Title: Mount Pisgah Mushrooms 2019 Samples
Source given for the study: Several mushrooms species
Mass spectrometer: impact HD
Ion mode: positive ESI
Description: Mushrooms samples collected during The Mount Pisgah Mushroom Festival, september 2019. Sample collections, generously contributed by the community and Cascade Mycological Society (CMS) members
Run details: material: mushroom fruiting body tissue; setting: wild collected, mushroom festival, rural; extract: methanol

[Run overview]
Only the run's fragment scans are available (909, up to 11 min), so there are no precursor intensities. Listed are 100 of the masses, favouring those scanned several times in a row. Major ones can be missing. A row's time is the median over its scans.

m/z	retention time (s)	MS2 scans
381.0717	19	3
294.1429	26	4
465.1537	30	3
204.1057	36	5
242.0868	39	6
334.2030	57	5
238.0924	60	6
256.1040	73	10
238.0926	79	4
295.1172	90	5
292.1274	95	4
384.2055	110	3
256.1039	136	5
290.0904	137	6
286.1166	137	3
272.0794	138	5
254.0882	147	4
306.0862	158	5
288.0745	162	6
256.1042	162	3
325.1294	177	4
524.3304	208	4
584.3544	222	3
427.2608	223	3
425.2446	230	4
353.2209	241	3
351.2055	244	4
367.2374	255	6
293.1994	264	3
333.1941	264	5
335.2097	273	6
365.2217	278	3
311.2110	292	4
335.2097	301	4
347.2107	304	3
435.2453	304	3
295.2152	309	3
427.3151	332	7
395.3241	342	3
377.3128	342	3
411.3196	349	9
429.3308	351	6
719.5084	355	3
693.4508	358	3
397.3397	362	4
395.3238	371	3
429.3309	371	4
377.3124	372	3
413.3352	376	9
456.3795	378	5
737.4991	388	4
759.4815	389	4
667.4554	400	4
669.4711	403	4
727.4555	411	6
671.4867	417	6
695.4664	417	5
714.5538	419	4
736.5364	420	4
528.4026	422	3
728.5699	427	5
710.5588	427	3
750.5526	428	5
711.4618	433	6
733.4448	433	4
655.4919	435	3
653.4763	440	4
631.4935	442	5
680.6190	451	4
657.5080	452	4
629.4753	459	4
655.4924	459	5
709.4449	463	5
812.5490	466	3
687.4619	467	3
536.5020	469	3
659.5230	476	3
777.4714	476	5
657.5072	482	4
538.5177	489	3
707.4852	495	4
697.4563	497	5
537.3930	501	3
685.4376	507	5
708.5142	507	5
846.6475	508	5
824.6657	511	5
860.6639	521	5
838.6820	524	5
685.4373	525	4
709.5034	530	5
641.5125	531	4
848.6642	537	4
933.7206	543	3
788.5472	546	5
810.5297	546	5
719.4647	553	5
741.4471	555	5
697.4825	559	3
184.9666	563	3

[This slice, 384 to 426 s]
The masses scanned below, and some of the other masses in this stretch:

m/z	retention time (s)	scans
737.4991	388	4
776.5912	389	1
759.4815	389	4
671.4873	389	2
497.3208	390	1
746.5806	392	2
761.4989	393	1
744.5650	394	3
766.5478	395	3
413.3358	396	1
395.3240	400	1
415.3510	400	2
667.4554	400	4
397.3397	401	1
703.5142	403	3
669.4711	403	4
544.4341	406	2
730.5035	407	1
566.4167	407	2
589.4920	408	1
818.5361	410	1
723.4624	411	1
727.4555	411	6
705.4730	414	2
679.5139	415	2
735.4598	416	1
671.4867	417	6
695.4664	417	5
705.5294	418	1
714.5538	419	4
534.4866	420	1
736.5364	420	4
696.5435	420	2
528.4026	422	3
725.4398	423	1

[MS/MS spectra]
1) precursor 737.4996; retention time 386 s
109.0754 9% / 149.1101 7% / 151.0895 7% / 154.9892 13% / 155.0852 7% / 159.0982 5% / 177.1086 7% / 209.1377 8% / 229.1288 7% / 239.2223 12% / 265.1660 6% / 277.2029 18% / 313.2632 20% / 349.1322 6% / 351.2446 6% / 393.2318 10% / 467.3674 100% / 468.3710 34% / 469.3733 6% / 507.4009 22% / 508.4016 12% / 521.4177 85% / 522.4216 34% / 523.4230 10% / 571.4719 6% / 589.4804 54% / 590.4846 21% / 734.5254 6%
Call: Small ions: 155.0852 C12H11+, 109.0754 C6H9N2+.

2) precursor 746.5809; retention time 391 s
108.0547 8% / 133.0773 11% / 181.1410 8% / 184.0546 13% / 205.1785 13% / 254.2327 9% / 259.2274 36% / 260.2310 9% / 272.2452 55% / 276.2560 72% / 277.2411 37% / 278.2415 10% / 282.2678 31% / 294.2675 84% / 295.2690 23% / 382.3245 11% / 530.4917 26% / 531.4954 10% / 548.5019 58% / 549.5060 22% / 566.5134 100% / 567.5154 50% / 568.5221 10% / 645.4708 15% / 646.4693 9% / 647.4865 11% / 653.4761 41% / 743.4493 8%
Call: A weak lead: HexCer 35:1;O4, C41H79NO10, [M+H]+.

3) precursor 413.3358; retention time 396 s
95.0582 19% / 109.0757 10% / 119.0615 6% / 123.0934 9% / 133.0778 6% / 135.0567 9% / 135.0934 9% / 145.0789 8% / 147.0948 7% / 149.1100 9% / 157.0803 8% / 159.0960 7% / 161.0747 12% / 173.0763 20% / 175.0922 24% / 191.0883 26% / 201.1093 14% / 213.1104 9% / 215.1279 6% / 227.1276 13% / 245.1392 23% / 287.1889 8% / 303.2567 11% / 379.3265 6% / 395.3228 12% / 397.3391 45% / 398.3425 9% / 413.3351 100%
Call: Mass differences fit H2O to 395.3228. Small ions: 109.0757 C6H9N2+.

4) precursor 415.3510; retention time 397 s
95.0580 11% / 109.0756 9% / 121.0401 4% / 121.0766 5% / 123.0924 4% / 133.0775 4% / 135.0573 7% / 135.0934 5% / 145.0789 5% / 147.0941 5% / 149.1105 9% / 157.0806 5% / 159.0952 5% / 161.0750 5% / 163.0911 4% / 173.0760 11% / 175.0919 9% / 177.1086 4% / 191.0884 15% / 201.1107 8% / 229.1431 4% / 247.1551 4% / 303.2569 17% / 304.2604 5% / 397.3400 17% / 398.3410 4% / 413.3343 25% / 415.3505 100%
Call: Mass differences fit H2O to 397.3400. Small ions: 123.0924 C7H11N2+, 109.0756 C6H9N2+.

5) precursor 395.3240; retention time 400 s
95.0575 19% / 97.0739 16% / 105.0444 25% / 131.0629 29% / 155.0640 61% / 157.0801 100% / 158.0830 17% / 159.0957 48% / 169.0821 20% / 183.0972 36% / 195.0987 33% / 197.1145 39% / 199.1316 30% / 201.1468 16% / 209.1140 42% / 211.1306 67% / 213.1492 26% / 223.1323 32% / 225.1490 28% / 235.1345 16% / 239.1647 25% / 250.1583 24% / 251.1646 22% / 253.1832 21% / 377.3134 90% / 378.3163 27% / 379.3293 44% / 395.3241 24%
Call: Mass differences fit H2O to 377.3134. Small ions: 105.0444 C6H5N2+.

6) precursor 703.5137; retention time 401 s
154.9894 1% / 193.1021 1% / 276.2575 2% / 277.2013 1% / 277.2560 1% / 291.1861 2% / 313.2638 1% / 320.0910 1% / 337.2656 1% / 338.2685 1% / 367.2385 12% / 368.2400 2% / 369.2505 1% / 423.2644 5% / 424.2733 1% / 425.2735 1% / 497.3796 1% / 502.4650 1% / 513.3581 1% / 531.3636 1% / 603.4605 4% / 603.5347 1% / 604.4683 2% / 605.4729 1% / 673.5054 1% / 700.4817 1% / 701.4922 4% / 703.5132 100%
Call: Tentative composition C38H73NO8P+.

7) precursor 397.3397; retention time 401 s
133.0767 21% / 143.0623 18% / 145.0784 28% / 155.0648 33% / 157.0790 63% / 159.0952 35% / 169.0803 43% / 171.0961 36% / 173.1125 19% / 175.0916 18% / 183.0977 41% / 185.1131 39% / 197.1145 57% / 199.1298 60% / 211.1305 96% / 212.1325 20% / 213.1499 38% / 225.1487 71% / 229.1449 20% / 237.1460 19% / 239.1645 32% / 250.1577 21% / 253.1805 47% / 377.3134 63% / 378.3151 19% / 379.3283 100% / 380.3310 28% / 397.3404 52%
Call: Mass differences fit H2O to 379.3283.

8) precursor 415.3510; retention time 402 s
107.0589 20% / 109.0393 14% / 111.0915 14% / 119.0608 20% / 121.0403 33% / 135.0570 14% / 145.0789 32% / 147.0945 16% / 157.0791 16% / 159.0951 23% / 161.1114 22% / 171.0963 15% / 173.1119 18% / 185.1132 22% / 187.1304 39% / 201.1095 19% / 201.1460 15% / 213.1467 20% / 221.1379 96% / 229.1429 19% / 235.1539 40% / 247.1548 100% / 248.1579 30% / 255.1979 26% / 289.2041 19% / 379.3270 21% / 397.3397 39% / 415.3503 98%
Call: Mass differences fit H2O to 397.3397. Small ions: 119.0608 C7H7N2+, 111.0915 C6H11N2+, 109.0393 C5H5N2O+.

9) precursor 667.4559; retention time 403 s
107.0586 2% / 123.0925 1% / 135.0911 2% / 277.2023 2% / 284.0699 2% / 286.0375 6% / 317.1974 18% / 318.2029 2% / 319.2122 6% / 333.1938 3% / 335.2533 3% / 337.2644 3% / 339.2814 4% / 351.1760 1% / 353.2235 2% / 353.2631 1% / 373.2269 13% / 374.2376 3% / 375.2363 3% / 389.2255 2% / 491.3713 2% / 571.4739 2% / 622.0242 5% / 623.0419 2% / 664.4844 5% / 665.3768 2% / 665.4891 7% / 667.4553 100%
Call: Small ions: 135.0911 C8H11N2+, 123.0925 C7H11N2+.

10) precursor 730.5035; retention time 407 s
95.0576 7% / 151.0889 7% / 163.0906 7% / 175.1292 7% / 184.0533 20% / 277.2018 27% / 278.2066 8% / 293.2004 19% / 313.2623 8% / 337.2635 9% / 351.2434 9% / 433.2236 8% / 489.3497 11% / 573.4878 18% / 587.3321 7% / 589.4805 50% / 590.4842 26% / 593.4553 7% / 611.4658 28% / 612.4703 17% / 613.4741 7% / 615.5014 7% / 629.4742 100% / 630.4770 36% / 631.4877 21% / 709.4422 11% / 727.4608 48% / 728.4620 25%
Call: Tentative composition C39H73NO9P+.

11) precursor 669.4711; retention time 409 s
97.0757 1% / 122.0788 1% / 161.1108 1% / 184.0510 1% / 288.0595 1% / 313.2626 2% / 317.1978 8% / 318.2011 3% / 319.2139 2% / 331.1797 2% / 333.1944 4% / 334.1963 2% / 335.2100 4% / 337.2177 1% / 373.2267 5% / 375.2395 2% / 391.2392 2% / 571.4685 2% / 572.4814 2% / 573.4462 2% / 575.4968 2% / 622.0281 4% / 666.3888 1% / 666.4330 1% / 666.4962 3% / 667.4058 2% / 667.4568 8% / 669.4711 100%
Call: Small ions: 97.0757 C5H9N2+.

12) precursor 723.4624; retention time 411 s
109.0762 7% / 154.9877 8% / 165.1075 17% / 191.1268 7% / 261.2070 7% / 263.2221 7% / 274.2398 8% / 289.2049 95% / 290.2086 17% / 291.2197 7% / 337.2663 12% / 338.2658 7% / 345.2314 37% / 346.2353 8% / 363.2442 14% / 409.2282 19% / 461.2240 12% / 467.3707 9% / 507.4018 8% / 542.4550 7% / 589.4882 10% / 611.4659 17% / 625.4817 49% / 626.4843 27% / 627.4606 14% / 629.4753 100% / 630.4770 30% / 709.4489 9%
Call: Mass differences fit H3PO4 to 625.4817. Small ions: 109.0762 C6H9N2+.

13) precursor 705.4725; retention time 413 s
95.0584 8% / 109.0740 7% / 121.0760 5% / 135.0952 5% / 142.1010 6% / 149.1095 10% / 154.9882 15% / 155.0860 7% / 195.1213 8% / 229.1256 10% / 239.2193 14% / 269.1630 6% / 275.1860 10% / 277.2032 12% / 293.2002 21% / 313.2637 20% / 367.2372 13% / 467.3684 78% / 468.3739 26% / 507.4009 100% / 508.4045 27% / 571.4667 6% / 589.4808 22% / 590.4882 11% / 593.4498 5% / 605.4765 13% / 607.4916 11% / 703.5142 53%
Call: Mass differences fit H3PO4 to 607.4916. Small ions: 155.0860 C12H11+, 121.0760 C7H9N2+.

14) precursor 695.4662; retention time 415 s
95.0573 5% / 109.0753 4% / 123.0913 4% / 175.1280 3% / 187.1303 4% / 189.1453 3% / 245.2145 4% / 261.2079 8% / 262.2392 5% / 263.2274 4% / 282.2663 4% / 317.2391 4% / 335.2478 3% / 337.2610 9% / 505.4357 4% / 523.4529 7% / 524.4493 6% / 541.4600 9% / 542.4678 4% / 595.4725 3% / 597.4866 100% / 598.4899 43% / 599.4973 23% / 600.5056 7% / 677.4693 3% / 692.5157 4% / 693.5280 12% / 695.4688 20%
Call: Likely the lipid PA 36:5 (C39H67O8P, [M+H]+). This scan alone may not settle the call. Confidence 0.70.
Fragment ions: m/z 505.4357 C29H62O4P+; m/z 523.4529 C36H59O2+; m/z 541.4600 C36H61O3+; m/z 597.4866 C39H65O4+ loss of H3PO4; m/z 695.4688 C39H68O8P+ precursor

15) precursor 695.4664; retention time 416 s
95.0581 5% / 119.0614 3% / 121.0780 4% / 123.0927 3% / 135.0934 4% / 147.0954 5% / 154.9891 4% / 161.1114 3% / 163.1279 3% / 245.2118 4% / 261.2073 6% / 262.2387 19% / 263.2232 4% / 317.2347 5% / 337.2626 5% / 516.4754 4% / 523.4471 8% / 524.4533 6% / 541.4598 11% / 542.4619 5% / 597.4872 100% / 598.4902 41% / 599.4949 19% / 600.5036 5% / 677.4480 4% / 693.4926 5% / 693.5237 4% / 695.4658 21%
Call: Tentative composition C39H68O8P+. Confidence 0.60.
Fragment ions: m/z 154.9891 C6H4O3P+; m/z 261.2073 C14H29O4+; m/z 541.4598 C36H61O3+; m/z 597.4872 C39H65O4+ loss of H3PO4; m/z 695.4658 C39H68O8P+ precursor

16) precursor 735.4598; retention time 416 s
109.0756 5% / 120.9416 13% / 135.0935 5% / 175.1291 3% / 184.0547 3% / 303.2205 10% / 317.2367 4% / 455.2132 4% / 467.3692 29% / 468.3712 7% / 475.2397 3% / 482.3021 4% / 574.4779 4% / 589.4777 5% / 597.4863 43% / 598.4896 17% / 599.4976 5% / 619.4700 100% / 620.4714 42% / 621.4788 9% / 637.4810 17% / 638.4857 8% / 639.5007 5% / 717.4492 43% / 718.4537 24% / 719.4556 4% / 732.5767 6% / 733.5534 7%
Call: Tentative composition C39H69NaO9P+. This scan alone may not settle the call.

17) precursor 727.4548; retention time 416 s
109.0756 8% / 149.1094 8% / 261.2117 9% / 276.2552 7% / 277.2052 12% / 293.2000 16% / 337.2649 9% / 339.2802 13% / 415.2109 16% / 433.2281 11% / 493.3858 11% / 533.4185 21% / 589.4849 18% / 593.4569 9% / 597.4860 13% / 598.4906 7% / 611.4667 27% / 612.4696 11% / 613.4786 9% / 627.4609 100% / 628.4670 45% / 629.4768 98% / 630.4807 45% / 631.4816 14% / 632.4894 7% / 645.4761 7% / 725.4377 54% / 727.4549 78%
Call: Tentative composition C37H69NaO10P+. Confidence 0.51.
Fragment ions: m/z 415.2109 C17H36O9P+; m/z 493.3858 C28H54NaO5+; m/z 593.4569 C32H66O7P+; m/z 629.4768 C37H66NaO6+ loss of H3PO4; m/z 727.4549 C37H69NaO10P+ precursor

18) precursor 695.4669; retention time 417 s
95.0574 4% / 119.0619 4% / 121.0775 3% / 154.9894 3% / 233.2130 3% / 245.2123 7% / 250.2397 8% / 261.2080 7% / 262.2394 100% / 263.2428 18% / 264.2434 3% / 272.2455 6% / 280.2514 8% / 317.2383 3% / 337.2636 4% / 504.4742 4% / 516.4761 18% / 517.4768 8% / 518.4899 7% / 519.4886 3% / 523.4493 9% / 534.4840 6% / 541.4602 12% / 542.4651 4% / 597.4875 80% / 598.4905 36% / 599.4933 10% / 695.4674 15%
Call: Tentative composition C39H68O8P+. This scan alone may not settle the call.

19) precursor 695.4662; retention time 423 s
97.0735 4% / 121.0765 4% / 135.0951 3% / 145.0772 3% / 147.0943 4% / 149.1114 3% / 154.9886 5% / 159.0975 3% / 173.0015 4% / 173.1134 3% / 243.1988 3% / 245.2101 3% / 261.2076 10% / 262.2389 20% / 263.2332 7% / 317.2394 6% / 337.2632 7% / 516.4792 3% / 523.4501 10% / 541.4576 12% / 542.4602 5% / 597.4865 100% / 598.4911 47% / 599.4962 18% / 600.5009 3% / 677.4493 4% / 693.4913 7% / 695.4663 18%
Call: Likely the lipid PA 34:2 (C37H69O8P, [M+Na]+). This scan alone may not settle the call. Confidence 0.83.
Fragment ions: m/z 154.9886 C6H4O3P+; m/z 263.2332 C16H32NaO+; m/z 541.4576 C34H62NaO3+; m/z 597.4865 C37H66NaO4+ loss of H3PO4; m/z 677.4493 C37H67NaO7P+ loss of H2O; m/z 695.4663 C37H69NaO8P+ precursor

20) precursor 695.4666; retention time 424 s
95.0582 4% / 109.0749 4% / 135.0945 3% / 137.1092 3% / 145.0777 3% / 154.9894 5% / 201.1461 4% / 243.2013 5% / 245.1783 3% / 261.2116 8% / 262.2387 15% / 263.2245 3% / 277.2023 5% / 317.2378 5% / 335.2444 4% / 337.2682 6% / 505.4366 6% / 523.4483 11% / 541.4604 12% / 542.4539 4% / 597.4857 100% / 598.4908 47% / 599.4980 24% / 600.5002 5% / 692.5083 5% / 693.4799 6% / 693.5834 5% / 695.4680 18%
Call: Tentative composition C39H68O8P+. Confidence 0.60.
Fragment ions: m/z 154.9894 C6H4O3P+; m/z 277.2023 C14H29O5+; m/z 505.4366 C29H62O4P+; m/z 541.4604 C36H61O3+; m/z 597.4857 C39H65O4+ loss of H3PO4; m/z 695.4680 C39H68O8P+ precursor

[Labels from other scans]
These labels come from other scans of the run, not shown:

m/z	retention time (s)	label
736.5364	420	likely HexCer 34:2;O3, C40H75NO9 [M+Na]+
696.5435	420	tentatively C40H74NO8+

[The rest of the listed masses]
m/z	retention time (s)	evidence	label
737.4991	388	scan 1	unknown
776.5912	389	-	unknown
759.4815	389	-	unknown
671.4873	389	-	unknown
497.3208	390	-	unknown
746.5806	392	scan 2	tentatively HexCer 35:1;O4, C41H79NO10 [M+H]+
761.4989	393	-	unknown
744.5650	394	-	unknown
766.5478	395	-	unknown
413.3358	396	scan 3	unknown
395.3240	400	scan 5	unknown
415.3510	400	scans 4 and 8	unknown
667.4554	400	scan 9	unknown
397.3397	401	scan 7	unknown
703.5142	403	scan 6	perhaps an isotope peak of C38H73NO8P+
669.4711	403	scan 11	unknown
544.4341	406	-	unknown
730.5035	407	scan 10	tentatively C39H73NO9P+
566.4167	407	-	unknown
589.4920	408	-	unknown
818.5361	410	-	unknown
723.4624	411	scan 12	unknown
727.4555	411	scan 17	tentatively C37H69NaO10P+
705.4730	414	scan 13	unknown
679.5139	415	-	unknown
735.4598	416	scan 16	tentatively C39H69NaO9P+
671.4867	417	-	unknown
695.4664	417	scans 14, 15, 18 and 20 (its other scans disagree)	likely PA 36:5, C39H67O8P [M+H]+
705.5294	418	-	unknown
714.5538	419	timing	probably [M+H]+ of the molecule that gives 736.5364 (likely HexCer 34:2;O3)
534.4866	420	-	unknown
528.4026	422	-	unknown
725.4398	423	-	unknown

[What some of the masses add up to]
- At 420 s, 2 masses probably come from one molecule, likely HexCer 34:2;O3 (C40H75NO9): 736.5364 [M+Na]+ and 714.5538 [M+H]+.